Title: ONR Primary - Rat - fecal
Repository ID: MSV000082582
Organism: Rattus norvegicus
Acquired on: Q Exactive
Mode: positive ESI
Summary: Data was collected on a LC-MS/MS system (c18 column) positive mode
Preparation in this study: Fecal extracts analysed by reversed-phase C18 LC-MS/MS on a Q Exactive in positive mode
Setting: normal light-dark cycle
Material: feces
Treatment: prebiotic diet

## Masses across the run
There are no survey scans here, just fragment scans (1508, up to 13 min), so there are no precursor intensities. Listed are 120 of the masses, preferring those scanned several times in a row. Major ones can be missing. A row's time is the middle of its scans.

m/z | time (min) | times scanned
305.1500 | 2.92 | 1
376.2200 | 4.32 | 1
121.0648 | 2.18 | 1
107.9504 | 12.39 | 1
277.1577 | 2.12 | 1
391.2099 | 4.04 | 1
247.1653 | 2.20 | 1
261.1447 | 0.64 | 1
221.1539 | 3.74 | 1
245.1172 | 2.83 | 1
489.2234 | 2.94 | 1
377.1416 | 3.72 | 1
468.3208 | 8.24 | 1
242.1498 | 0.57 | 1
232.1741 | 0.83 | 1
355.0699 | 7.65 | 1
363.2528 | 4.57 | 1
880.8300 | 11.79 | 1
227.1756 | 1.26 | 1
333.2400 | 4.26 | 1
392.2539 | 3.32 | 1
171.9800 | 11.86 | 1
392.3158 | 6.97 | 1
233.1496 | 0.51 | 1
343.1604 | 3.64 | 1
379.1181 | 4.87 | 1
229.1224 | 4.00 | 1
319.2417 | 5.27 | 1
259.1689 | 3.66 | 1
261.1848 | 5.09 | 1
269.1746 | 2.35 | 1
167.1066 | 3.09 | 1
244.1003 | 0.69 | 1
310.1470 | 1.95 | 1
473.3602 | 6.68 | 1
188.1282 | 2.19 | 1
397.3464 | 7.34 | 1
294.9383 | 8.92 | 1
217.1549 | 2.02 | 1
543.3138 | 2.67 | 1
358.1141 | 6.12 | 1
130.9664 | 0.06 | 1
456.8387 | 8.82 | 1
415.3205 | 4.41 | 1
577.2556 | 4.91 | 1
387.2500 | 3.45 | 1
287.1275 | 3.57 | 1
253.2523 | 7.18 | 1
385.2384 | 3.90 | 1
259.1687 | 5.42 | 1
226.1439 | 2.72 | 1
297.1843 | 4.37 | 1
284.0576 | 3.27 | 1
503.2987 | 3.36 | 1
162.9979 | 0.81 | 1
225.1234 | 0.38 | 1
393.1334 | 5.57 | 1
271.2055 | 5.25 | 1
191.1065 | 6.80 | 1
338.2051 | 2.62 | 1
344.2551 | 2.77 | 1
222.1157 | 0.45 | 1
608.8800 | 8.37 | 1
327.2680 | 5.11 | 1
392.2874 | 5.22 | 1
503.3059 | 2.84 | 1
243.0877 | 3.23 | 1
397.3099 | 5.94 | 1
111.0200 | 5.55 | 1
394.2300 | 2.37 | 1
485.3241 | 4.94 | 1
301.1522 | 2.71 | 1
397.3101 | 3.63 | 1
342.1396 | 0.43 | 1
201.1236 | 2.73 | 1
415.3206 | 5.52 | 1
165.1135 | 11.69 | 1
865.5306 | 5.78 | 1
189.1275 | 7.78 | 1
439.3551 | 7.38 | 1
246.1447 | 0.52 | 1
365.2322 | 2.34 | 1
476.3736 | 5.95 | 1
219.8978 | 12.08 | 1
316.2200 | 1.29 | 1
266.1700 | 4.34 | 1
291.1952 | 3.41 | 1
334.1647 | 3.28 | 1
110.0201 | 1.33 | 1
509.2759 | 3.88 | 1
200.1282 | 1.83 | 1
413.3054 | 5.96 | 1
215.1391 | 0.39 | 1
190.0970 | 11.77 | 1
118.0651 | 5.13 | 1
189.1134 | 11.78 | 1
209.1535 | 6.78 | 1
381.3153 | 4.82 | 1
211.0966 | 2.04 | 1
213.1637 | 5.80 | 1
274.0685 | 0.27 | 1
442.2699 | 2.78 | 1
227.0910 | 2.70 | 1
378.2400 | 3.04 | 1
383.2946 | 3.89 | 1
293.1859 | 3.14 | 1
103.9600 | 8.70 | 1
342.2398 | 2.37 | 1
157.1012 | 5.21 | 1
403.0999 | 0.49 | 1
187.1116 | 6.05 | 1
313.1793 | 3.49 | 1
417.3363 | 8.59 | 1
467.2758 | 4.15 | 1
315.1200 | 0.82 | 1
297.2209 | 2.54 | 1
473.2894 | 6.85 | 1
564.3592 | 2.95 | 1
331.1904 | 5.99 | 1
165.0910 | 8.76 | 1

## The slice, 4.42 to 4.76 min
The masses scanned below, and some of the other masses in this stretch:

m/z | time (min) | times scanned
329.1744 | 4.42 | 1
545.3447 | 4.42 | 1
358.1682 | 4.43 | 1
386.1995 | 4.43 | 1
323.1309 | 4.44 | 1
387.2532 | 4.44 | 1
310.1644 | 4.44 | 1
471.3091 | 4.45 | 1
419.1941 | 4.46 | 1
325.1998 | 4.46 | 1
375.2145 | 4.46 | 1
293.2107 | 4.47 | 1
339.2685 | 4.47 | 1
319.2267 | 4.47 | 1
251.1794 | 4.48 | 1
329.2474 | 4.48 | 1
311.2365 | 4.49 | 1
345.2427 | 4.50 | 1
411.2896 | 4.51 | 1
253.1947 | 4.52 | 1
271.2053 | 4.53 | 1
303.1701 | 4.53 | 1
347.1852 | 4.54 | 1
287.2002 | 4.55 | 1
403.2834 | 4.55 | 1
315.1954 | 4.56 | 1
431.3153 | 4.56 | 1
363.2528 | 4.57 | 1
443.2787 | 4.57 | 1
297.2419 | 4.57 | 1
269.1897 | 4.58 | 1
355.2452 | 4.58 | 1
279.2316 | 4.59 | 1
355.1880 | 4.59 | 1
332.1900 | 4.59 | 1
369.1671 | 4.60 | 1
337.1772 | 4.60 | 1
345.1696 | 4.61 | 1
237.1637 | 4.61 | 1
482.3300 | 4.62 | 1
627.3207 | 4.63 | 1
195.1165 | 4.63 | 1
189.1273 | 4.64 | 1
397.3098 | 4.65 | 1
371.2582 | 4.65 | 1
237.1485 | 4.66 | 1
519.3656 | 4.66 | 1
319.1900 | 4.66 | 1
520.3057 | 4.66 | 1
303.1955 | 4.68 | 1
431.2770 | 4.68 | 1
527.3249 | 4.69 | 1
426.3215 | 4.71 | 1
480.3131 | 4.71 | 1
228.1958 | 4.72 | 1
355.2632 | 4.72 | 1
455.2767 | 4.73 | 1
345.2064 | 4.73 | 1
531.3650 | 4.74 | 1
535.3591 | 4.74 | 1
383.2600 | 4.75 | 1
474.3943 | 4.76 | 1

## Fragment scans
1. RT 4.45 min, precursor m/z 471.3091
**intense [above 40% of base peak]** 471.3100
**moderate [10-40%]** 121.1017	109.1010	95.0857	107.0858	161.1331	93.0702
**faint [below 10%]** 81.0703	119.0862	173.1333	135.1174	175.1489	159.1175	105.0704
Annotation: Ion formula probably C29H43O5+. This scan alone may not settle the call. Confidence 0.71.
Peak assignments: 471.3100 = C29H43O5+ precursor; 175.1489 = C13H19+; 173.1333 = C13H17+; 161.1331 = C12H17+; 159.1175 = C12H15+; 135.1174 = C10H15+; 121.1017 = C9H13+; 119.0862 = C9H11+; 109.1010 = C8H13+; 107.0858 = C8H11+; 105.0704 = C8H9+; 95.0857 = C7H11+; 93.0702 = C7H9+; 81.0703 = C6H9+

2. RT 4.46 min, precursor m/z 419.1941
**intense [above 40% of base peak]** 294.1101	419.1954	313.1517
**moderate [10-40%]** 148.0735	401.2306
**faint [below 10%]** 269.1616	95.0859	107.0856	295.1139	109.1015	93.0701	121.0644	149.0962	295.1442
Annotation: C23H28N2NaO4+; most likely C23H28N2O4 as [M+Na]+. No structure assigned. This scan alone may not settle the call. Confidence 0.75.
Peak assignments: 419.1954 = C23H28N2NaO4+ precursor; 313.1517 = C16H22N2NaO3+; 295.1442 = C18H19N2O2+; 294.1101 = C16H17NNaO3+; 149.0962 = C10H13O+; 148.0735 = C7H11NNaO+; 121.0644 = C8H9O+; 109.1015 = C8H13+; 107.0856 = C8H11+; 95.0859 = C7H11+; 93.0701 = C7H9+

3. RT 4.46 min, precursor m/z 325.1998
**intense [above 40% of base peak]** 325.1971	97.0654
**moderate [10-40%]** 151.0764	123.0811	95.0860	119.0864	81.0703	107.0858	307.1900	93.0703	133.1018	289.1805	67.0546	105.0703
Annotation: Precursor loses H2O to 307.1900. Low-mass fragments fit 133.1018 C10H13+, 123.0811 C8H11O+, 107.0858 C8H11+, 105.0703 C8H9+, 97.0654 C6H9O+, 95.0860 C7H11+, 93.0703 C7H9+, 81.0703 C6H9+, 67.0546 C5H7+.

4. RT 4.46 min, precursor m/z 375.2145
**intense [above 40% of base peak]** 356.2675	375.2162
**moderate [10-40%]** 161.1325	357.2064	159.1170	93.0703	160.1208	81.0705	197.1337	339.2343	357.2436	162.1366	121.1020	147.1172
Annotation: C20H32NaO5+; most likely C20H32O5 as [M+Na]+. No structure assigned. Confidence 0.83.
Chance of each structure for C20H32O5 [M+Na]+: CC12CCC3C(CC(O)C4(O)CC(O)CCC34C)C1CCC2C(=O)O (0.06); CC12CCC(O)CC1CCC1C2CC(O)C2(C)C(C(=O)O)CCC12O (0.04); not listed (0.90)
Peak assignments: 375.2162 = C20H32NaO5+ precursor; 197.1337 = C15H17+; 161.1325 = C12H17+; 159.1170 = C12H15+; 147.1172 = C11H15+; 121.1020 = C9H13+; 93.0703 = C7H9+; 81.0705 = C6H9+

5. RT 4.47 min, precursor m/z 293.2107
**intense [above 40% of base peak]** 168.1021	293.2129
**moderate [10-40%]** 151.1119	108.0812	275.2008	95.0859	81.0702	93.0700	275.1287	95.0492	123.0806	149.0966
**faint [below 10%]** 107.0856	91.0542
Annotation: Ion formula C18H29O3+; adduct and structure open. Confidence 1.00. Likely class: Fatty Acyls.
Peak assignments: 293.2129 = C18H29O3+ precursor; 275.2008 = C18H27O2+ (H2O lost); 151.1119 = C10H15O+; 149.0966 = C10H13O+; 123.0806 = C8H11O+; 107.0856 = C8H11+; 95.0859 = C7H11+; 95.0492 = C6H7O+; 93.0700 = C7H9+; 91.0542 = C7H7+; 81.0702 = C6H9+

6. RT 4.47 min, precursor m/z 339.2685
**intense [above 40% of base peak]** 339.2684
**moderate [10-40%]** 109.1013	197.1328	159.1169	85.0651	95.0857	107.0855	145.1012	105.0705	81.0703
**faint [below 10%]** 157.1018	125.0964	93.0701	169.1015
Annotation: Ion formula C24H35O+; adduct and structure open. Confidence 0.98.
Peak assignments: 339.2684 = C24H35O+ precursor; 197.1328 = C15H17+; 169.1015 = C13H13+; 159.1169 = C12H15+; 157.1018 = C12H13+; 145.1012 = C11H13+; 125.0964 = C8H13O+; 109.1013 = C8H13+; 107.0855 = C8H11+; 105.0705 = C8H9+; 95.0857 = C7H11+; 93.0701 = C7H9+; 85.0651 = C5H9O+; 81.0703 = C6H9+

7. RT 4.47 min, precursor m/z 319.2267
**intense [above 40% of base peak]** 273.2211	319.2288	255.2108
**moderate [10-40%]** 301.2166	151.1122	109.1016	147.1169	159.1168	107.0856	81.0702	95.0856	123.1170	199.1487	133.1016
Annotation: Ion formula C20H31O3+; adduct and structure open. Confidence 1.00. Likely class: Prenol lipids.
Peak assignments: 319.2288 = C20H31O3+ precursor; 301.2166 = C20H29O2+ (H2O lost); 273.2211 = C19H29O+ (CH2O2 lost); 255.2108 = C19H27+ (CH2O2 + H2O lost); 199.1487 = C15H19+; 159.1168 = C12H15+; 151.1122 = C10H15O+; 147.1169 = C11H15+; 133.1016 = C10H13+; 123.1170 = C9H15+; 109.1016 = C8H13+; 107.0856 = C8H11+; 95.0856 = C7H11+; 81.0702 = C6H9+

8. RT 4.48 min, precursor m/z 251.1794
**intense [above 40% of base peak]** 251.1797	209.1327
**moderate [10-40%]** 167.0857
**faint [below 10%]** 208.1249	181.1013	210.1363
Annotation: Ion formula C19H23+; adduct and structure open. Confidence 1.00.
Peak assignments: 251.1797 = C19H23+ precursor; 209.1327 = C16H17+ (C3H6 lost); 208.1249 = C16H16+•; 181.1013 = C14H13+ (C5H10 lost); 167.0857 = C13H11+ (C6H12 lost)

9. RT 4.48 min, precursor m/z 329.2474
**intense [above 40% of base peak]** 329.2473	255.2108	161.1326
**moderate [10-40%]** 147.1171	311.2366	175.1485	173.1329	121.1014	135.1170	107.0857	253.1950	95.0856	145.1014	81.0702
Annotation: Ion formula C22H33O2+; adduct and structure open. Confidence 1.00. Likely class: Steroids and steroid derivatives.
Peak assignments: 329.2473 = C22H33O2+ precursor; 311.2366 = C22H31O+ (H2O lost); 255.2108 = C19H27+ (C3H6O2 lost); 253.1950 = C19H25+ (C3H8O2 lost); 175.1485 = C13H19+; 173.1329 = C13H17+; 161.1326 = C12H17+; 147.1171 = C11H15+; 145.1014 = C11H13+; 135.1170 = C10H15+; 121.1014 = C9H13+; 107.0857 = C8H11+; 95.0856 = C7H11+; 81.0702 = C6H9+

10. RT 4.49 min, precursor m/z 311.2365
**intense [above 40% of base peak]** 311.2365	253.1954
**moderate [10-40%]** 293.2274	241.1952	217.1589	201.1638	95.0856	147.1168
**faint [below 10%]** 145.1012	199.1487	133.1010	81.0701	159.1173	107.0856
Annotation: Ion formula C22H31O+; adduct and structure open. Confidence 0.99.
Peak assignments: 311.2365 = C22H31O+ precursor; 293.2274 = C22H29+ (H2O lost); 253.1954 = C19H25+ (C3H6O lost); 241.1952 = C18H25+ (C4H6O lost); 217.1589 = C15H21O+ (C7H10 lost); 201.1638 = C15H21+; 199.1487 = C15H19+; 159.1173 = C12H15+; 147.1168 = C11H15+; 145.1012 = C11H13+; 133.1010 = C10H13+; 107.0856 = C8H11+; 95.0856 = C7H11+; 81.0701 = C6H9+

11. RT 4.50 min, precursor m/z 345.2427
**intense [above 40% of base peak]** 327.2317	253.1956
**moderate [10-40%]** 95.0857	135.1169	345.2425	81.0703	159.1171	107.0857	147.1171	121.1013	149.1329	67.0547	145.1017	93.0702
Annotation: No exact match. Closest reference: ChenoDeoxyCholic acid, CC(CCC(=O)O)C1CCC2C3C(O)CC4CC(O)CCC4(C)C3CCC12C ([M+H-H2O]+ 375.2894), shifted by -30.0470 (-C2H6). 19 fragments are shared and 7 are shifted. That gives C22H33O3+. The scaffold is a hypothesis.
Peak assignments: 345.2425 = C22H33O3+ precursor; 327.2317 = C22H31O2+ (H2O lost); 159.1171 = C12H15+; 149.1329 = C11H17+; 147.1171 = C11H15+; 145.1017 = C11H13+; 135.1169 = C10H15+; 121.1013 = C9H13+; 107.0857 = C8H11+; 95.0857 = C7H11+; 93.0702 = C7H9+; 81.0703 = C6H9+; 67.0547 = C5H7+

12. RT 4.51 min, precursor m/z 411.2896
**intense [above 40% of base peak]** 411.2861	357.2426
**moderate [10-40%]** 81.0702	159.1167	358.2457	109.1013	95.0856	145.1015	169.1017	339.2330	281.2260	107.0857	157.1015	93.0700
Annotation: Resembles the [M+H-H2O]+ spectrum of Iloprost (CC#CCC(C)C(O)C=CC1C(O)CC2CC(=CCCCC(=O)O)CC21, m/z 343.2268); the precursor differs by +C5H8. (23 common, 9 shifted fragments) Ion formula C27H39O3+. The formula is firmer than the structure.
Peak assignments: 411.2861 = C27H39O3+ precursor; 339.2330 = C23H31O2+ (C4H8O lost); 169.1017 = C13H13+; 159.1167 = C12H15+; 157.1015 = C12H13+; 145.1015 = C11H13+; 109.1013 = C8H13+; 107.0857 = C8H11+; 95.0856 = C7H11+; 93.0700 = C7H9+; 81.0702 = C6H9+

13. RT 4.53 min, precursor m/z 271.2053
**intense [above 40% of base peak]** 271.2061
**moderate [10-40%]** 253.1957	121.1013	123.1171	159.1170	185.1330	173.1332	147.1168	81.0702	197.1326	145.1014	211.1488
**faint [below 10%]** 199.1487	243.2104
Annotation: Ion formula C19H27O+; adduct and structure open. Confidence 1.00.
Peak assignments: 271.2061 = C19H27O+ precursor; 253.1957 = C19H25+ (H2O lost); 243.2104 = C18H27+ (CO lost); 211.1488 = C16H19+ (C3H8O lost); 199.1487 = C15H19+ (C4H8O lost); 197.1326 = C15H17+ (C4H10O lost); 185.1330 = C14H17+ (C5H10O lost); 173.1332 = C13H17+ (C6H10O lost); 159.1170 = C12H15+; 147.1168 = C11H15+; 145.1014 = C11H13+; 123.1171 = C9H15+; 121.1013 = C9H13+; 81.0702 = C6H9+

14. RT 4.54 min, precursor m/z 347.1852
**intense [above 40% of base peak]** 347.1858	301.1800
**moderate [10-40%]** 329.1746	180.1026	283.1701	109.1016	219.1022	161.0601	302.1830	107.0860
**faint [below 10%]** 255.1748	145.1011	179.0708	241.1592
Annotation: C20H27O5+; most likely C20H26O5 as [M+H]+. No structure assigned. Confidence 0.96.
Peak assignments: 347.1858 = C20H27O5+ precursor; 329.1746 = C20H25O4+ (H2O lost); 301.1800 = C19H25O3+ (CH2O2 lost); 283.1701 = C19H23O2+ (CH2O2 + H2O lost); 255.1748 = C18H23O+ (C2H4O4 lost); 241.1592 = C17H21O+; 219.1022 = C13H15O3+; 179.0708 = C10H11O3+; 161.0601 = C10H9O2+; 145.1011 = C11H13+; 109.1016 = C8H13+; 107.0860 = C8H11+

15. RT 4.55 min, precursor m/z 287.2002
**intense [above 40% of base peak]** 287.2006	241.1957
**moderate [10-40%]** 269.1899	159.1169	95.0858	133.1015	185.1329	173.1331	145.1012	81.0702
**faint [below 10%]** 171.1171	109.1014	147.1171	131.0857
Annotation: Ion formula C19H27O2+; adduct and structure open. Confidence 1.00.
Peak assignments: 287.2006 = C19H27O2+ precursor; 269.1899 = C19H25O+ (H2O lost); 241.1957 = C18H25+ (CH2O2 lost); 185.1329 = C14H17+; 173.1331 = C13H17+; 171.1171 = C13H15+; 159.1169 = C12H15+; 147.1171 = C11H15+; 145.1012 = C11H13+; 133.1015 = C10H13+; 131.0857 = C10H11+; 109.1014 = C8H13+; 95.0858 = C7H11+; 81.0702 = C6H9+

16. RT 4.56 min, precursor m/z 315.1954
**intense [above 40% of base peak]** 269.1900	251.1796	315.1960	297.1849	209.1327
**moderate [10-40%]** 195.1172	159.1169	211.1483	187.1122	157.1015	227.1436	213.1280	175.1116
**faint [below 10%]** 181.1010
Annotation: Ion formula C20H27O3+; adduct and structure open. Confidence 1.00. Likely class: Prenol lipids.
Peak assignments: 315.1960 = C20H27O3+ precursor; 297.1849 = C20H25O2+ (H2O lost); 269.1900 = C19H25O+ (CH2O2 lost); 251.1796 = C19H23+ (CH2O2 + H2O lost); 227.1436 = C16H19O+ (C4H8O2 lost); 213.1280 = C15H17O+; 211.1483 = C16H19+; 209.1327 = C16H17+; 195.1172 = C15H15+; 187.1122 = C13H15O+; 181.1010 = C14H13+; 175.1116 = C12H15O+; 159.1169 = C12H15+; 157.1015 = C12H13+

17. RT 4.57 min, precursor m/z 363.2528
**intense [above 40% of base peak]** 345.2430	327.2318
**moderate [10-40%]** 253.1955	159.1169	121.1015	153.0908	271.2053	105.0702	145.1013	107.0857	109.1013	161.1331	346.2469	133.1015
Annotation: C22H35O4+; most likely C22H34O4 as [M+H]+. No structure assigned. Confidence 0.83. Likely class: Steroids and steroid derivatives.
Chance of each structure: Dinorhyocholic acid, CC(C(=O)O)C1CCC2C3C(O)C(O)C4CC(O)CCC4(C)C3CCC12C as [M+H-H2O]+ (0.12); CC1C(=O)OC2CC3C4CCC5CC(O)C(O)CC5(C)C4CCC3(C)C21 as [M+H]+ (0.09); CC(C(=O)O)C1CCC2C3CCC4CC(O)CCC4(C)C3C(=O)CC12C as [M+H]+ (0.08); Dinoravicholic acid, CC(C(=O)O)C1C(O)CC2C3C(O)CC4CC(O)CCC4(C)C3CCC21C as [M+H-H2O]+ (0.07); not listed (0.64)
Peak assignments: 345.2430 = C22H33O3+ (H2O lost); 327.2318 = C22H31O2+ (2 H2O lost); 271.2053 = C19H27O+ (C3H8O3 lost); 253.1955 = C19H25+; 161.1331 = C12H17+; 159.1169 = C12H15+; 153.0908 = C9H13O2+; 145.1013 = C11H13+; 133.1015 = C10H13+; 121.1015 = C9H13+; 109.1013 = C8H13+; 107.0857 = C8H11+; 105.0702 = C8H9+

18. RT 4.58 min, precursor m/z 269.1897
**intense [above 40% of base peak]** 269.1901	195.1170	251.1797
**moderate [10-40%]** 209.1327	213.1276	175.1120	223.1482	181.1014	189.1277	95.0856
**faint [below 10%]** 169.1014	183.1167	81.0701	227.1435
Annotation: Ion formula C19H25O+; adduct and structure open. Confidence 1.00.
Peak assignments: 269.1901 = C19H25O+ precursor; 251.1797 = C19H23+ (H2O lost); 227.1435 = C16H19O+ (C3H6 lost); 223.1482 = C17H19+ (C2H6O lost); 213.1276 = C15H17O+ (C4H8 lost); 209.1327 = C16H17+ (C3H8O lost); 195.1170 = C15H15+ (C4H10O lost); 189.1277 = C13H17O+ (C6H8 lost); 183.1167 = C14H15+ (C5H10O lost); 181.1014 = C14H13+ (C5H12O lost); 175.1120 = C12H15O+ (C7H10 lost); 169.1014 = C13H13+; 95.0856 = C7H11+; 81.0701 = C6H9+

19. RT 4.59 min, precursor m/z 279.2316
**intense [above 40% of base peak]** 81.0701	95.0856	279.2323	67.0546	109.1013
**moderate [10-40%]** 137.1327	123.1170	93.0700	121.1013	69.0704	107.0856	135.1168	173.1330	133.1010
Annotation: Ion formula C18H31O2+; adduct and structure open. Confidence 1.00. Likely class: Fatty Acyls.
Peak assignments: 279.2323 = C18H31O2+ precursor; 137.1327 = C10H17+; 135.1168 = C10H15+; 133.1010 = C10H13+; 123.1170 = C9H15+; 121.1013 = C9H13+; 109.1013 = C8H13+; 107.0856 = C8H11+; 95.0856 = C7H11+; 93.0700 = C7H9+; 81.0701 = C6H9+; 69.0704 = C5H9+; 67.0546 = C5H7+

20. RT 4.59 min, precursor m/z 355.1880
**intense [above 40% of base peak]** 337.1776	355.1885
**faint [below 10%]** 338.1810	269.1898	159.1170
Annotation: C20H28NaO4+; most likely C20H28O4 as [M+Na]+. No structure assigned. Confidence 0.99.
Peak assignments: 355.1885 = C20H28NaO4+ precursor; 337.1776 = C20H26NaO3+ (H2O lost); 269.1898 = C19H25O+ (CH3NaO3 lost); 159.1170 = C12H15+

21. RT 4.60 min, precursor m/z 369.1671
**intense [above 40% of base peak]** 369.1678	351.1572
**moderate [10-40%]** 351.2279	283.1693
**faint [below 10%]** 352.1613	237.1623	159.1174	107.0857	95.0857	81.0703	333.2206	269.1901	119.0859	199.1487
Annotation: Comes out with scan 14, and together they fit one molecule, C20H26O5, as [M+H]+ there and [M+Na]+ here. That would make the ion C20H26NaO5+.
Peak assignments: 369.1678 = C20H26NaO5+ precursor; 351.1572 = C20H24NaO4+ (H2O lost); 283.1693 = C19H23O2+ (CH3NaO3 lost); 199.1487 = C15H19+; 159.1174 = C12H15+; 119.0859 = C9H11+; 107.0857 = C8H11+; 95.0857 = C7H11+; 81.0703 = C6H9+

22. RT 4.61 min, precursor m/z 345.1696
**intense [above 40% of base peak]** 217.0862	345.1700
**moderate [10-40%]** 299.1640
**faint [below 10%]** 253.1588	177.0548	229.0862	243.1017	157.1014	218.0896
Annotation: Ion formula C20H25O5+; adduct and structure open. Confidence 1.00. Likely class: Prenol lipids.
Peak assignments: 345.1700 = C20H25O5+ precursor; 299.1640 = C19H23O3+ (CH2O2 lost); 253.1588 = C18H21O+ (C2H4O4 lost); 243.1017 = C15H15O3+; 229.0862 = C14H13O3+; 217.0862 = C13H13O3+; 177.0548 = C10H9O3+; 157.1014 = C12H13+

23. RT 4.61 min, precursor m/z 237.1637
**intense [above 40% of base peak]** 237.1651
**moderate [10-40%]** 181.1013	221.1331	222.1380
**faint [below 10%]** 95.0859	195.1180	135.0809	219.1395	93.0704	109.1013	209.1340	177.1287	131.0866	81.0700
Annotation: Ion formula C18H21+; adduct and structure open. Confidence 0.93.
Peak assignments: 237.1651 = C18H21+ precursor; 221.1331 = C17H17+ (CH4 lost); 195.1180 = C15H15+ (C3H6 lost); 181.1013 = C14H13+ (C4H8 lost); 131.0866 = C10H11+; 109.1013 = C8H13+; 95.0859 = C7H11+; 93.0704 = C7H9+; 81.0700 = C6H9+

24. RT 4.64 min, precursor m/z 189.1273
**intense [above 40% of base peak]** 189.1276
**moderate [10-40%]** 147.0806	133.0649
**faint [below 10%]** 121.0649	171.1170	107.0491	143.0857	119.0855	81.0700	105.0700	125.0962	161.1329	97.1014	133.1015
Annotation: Ion formula C13H17O+; adduct and structure open. Confidence 1.00.
Peak assignments: 189.1276 = C13H17O+ precursor; 171.1170 = C13H15+ (H2O lost); 161.1329 = C12H17+ (CO lost); 147.0806 = C10H11O+ (C3H6 lost); 143.0857 = C11H11+ (C2H6O lost); 133.1015 = C10H13+ (C3H4O lost); 133.0649 = C9H9O+ (C4H8 lost); 125.0962 = C8H13O+ (C5H4 lost); 121.0649 = C8H9O+ (C5H8 lost); 119.0855 = C9H11+ (C4H6O lost); 107.0491 = C7H7O+ (C6H10 lost); 105.0700 = C8H9+ (C5H8O lost); 97.1014 = C7H13+ (C6H4O lost); 81.0700 = C6H9+

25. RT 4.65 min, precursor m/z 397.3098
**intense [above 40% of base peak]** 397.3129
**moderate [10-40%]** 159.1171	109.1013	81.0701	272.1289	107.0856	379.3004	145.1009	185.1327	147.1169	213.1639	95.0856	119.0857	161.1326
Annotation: Ion formula C27H41O2+; adduct and structure open. Confidence 1.00.
Peak assignments: 397.3129 = C27H41O2+ precursor; 379.3004 = C27H39O+ (H2O lost); 213.1639 = C16H21+; 185.1327 = C14H17+; 161.1326 = C12H17+; 159.1171 = C12H15+; 147.1169 = C11H15+; 145.1009 = C11H13+; 119.0857 = C9H11+; 109.1013 = C8H13+; 107.0856 = C8H11+; 95.0856 = C7H11+; 81.0701 = C6H9+

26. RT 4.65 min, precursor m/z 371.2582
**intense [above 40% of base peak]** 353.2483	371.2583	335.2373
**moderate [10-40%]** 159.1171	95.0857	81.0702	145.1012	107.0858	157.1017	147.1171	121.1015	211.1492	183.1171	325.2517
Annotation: Ion formula C24H35O3+; adduct and structure open. Confidence 1.00. Likely class: Steroids and steroid derivatives.
Peak assignments: 371.2583 = C24H35O3+ precursor; 353.2483 = C24H33O2+ (H2O lost); 335.2373 = C24H31O+ (2 H2O lost); 211.1492 = C16H19+; 183.1171 = C14H15+; 159.1171 = C12H15+; 157.1017 = C12H13+; 147.1171 = C11H15+; 145.1012 = C11H13+; 121.1015 = C9H13+; 107.0858 = C8H11+; 95.0857 = C7H11+; 81.0702 = C6H9+

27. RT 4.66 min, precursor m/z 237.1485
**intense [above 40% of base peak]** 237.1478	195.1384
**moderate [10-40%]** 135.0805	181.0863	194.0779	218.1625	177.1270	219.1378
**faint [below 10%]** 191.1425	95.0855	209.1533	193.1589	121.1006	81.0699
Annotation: Ion formula C14H21O3+; adduct and structure open. Confidence 1.00.
Peak assignments: 237.1478 = C14H21O3+ precursor; 219.1378 = C14H19O2+ (H2O lost); 209.1533 = C13H21O2+ (CO lost); 195.1384 = C12H19O2+ (C2H2O lost); 193.1589 = C13H21O+ (CO2 lost); 191.1425 = C13H19O+ (CH2O2 lost); 181.0863 = C10H13O3+ (C4H8 lost); 177.1270 = C12H17O+ (C2H4O2 lost); 135.0805 = C9H11O+; 121.1006 = C9H13+; 95.0855 = C7H11+; 81.0699 = C6H9+

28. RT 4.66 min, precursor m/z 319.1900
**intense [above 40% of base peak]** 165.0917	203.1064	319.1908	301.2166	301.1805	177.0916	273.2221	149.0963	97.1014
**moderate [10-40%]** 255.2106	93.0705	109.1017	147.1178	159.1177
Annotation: Ion formula C19H27O4+; adduct and structure open. Confidence 0.99.
Peak assignments: 319.1908 = C19H27O4+ precursor; 301.1805 = C19H25O3+ (H2O lost); 203.1064 = C13H15O2+; 177.0916 = C11H13O2+; 165.0917 = C10H13O2+; 159.1177 = C12H15+; 149.0963 = C10H13O+; 147.1178 = C11H15+; 109.1017 = C8H13+; 97.1014 = C7H13+; 93.0705 = C7H9+

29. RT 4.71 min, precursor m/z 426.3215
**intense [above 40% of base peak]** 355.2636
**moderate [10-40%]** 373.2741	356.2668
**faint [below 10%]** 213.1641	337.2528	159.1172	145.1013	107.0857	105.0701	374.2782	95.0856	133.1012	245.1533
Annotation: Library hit: cholic acid; C24H40O5; [M+NH4]+; CC(CCC(=O)O)C1CCC2C3C(O)CC4CC(O)CCC4(C)C3CC(O)C12C.
Peak assignments: 373.2741 = C24H37O3+ (2 H2O + NH3 lost); 355.2636 = C24H35O2+; 337.2528 = C24H33O+; 213.1641 = C16H21+; 159.1172 = C12H15+; 145.1013 = C11H13+; 133.1012 = C10H13+; 107.0857 = C8H11+; 105.0701 = C8H9+; 95.0856 = C7H11+

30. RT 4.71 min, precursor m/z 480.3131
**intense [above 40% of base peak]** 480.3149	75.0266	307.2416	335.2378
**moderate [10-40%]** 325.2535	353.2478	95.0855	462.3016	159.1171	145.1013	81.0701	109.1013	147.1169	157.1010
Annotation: C27H46NO4S+; most likely C27H45NO4S as [M+H]+. No structure assigned. Confidence 0.96. Likely class: Steroids and steroid derivatives.
Chance of each structure for C27H45NO4S [M+H]+: CSCCNC(=O)C=CC(C)C1CCC2C3C(O)C(O)C4CC(O)CCC4(C)C3CCC12C (in silico) (0.11); CSCCNC(=O)CC=C(C)C1CCC2C3C(O)CC4CC(O)CCC4(C)C3CC(O)C12C (in silico) (0.04); not listed (0.85)
Peak assignments: 480.3149 = C27H46NO4S+ precursor; 353.2478 = C24H33O2+; 335.2378 = C24H31O+; 325.2535 = C23H33O+; 159.1171 = C12H15+; 157.1010 = C12H13+; 147.1169 = C11H15+; 145.1013 = C11H13+; 109.1013 = C8H13+; 95.0855 = C7H11+; 81.0701 = C6H9+; 75.0266 = C3H7S+

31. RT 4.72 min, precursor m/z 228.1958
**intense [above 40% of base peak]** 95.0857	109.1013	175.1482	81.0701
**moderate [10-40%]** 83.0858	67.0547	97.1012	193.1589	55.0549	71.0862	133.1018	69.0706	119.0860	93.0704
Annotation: Ion formula C13H26NO2+; adduct and structure open. Confidence 1.00. Likely class: Fatty Acyls.
Peak assignments: 193.1589 = C13H21O+ (H2O + NH3 lost); 175.1482 = C13H19+ (2 H2O + NH3 lost); 133.1018 = C10H13+; 119.0860 = C9H11+; 109.1013 = C8H13+; 97.1012 = C7H13+; 95.0857 = C7H11+; 93.0704 = C7H9+; 83.0858 = C6H11+; 81.0701 = C6H9+; 71.0862 = C5H11+; 69.0706 = C5H9+; 67.0547 = C5H7+; 55.0549 = C4H7+

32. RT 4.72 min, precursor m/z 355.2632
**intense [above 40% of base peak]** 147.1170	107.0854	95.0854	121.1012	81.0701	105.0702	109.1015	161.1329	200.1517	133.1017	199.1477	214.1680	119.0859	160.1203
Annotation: Ion formula C24H35O2+; adduct and structure open. Confidence 0.91.
Peak assignments: 199.1477 = C15H19+; 161.1329 = C12H17+; 147.1170 = C11H15+; 133.1017 = C10H13+; 121.1012 = C9H13+; 119.0859 = C9H11+; 109.1015 = C8H13+; 107.0854 = C8H11+; 105.0702 = C8H9+; 95.0854 = C7H11+; 81.0701 = C6H9+

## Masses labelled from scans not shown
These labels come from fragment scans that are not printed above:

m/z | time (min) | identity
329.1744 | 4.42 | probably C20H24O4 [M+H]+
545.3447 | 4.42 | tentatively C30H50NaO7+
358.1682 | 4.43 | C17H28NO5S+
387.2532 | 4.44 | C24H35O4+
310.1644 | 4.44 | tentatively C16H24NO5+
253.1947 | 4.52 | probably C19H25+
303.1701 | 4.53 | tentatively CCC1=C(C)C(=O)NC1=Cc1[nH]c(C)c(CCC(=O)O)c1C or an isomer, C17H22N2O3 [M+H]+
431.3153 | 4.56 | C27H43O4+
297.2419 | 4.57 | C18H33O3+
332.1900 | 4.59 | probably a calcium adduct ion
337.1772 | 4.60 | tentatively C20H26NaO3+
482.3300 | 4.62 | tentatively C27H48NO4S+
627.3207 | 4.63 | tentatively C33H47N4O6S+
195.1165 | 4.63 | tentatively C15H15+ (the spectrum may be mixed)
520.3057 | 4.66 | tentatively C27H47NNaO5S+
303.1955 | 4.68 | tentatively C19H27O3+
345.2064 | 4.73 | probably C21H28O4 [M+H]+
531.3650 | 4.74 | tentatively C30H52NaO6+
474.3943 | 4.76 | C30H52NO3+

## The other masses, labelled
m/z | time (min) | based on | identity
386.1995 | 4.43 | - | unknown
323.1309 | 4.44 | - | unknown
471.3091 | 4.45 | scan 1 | tentatively C29H43O5+
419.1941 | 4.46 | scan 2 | probably C23H28N2O4 [M+Na]+
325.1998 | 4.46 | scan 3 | unknown
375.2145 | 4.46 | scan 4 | probably C20H32O5 [M+Na]+
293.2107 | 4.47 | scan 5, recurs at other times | C18H29O3+ (perhaps background, or a peak's tail)
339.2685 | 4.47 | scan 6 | C24H35O+
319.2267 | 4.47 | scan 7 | C20H31O3+
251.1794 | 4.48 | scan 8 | C19H23+
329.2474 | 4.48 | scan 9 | C22H33O2+
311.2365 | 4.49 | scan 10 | C22H31O+
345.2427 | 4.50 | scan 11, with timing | probably [M+H-H2O]+ of the molecule that gives 363.2528 (C22H34O4)
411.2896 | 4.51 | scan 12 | C27H39O3+
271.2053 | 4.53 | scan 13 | C19H27O+
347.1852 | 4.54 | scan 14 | probably C20H26O5 [M+H]+
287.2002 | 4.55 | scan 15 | C19H27O2+
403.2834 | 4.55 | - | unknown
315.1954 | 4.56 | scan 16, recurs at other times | C20H27O3+ (perhaps background, or a peak's tail)
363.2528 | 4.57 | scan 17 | probably C22H34O4 [M+H]+
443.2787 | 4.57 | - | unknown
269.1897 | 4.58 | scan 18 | C19H25O+
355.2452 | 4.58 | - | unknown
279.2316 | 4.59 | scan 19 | C18H31O2+
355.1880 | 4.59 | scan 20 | probably C20H28O4 [M+Na]+
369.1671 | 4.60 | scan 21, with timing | probably [M+Na]+ of the molecule that gives 347.1852 (C20H26O5)
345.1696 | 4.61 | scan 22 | C20H25O5+
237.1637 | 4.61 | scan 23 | C18H21+
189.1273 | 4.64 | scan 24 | C13H17O+
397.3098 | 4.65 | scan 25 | C27H41O2+
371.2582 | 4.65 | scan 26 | C24H35O3+
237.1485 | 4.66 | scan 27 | C14H21O3+
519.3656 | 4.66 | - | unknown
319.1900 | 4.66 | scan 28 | C19H27O4+
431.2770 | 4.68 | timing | probably [M+Na]+ of the molecule that gives 426.3215 (putatively cholic acid)
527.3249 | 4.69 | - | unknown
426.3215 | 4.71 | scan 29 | putatively cholic acid, C24H40O5 [M+NH4]+
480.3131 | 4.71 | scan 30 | probably C27H45NO4S [M+H]+
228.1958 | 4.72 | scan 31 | C13H26NO2+
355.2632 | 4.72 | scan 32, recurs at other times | C24H35O2+ (perhaps background, or a peak's tail)
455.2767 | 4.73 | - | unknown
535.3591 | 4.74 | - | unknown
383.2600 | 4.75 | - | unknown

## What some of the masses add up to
- At 4.54 min, 2 masses probably come from one molecule, C20H26O5: 347.1852 [M+H]+ and 369.1671 [M+Na]+.
- At 4.57 min, 2 masses probably come from one molecule, C22H34O4: 363.2528 [M+H]+ and 345.2427 [M+H-H2O]+.
- At 4.71 min, 2 masses probably come from one molecule, putatively cholic acid (C24H40O5): 426.3215 [M+NH4]+ and 431.2770 [M+Na]+.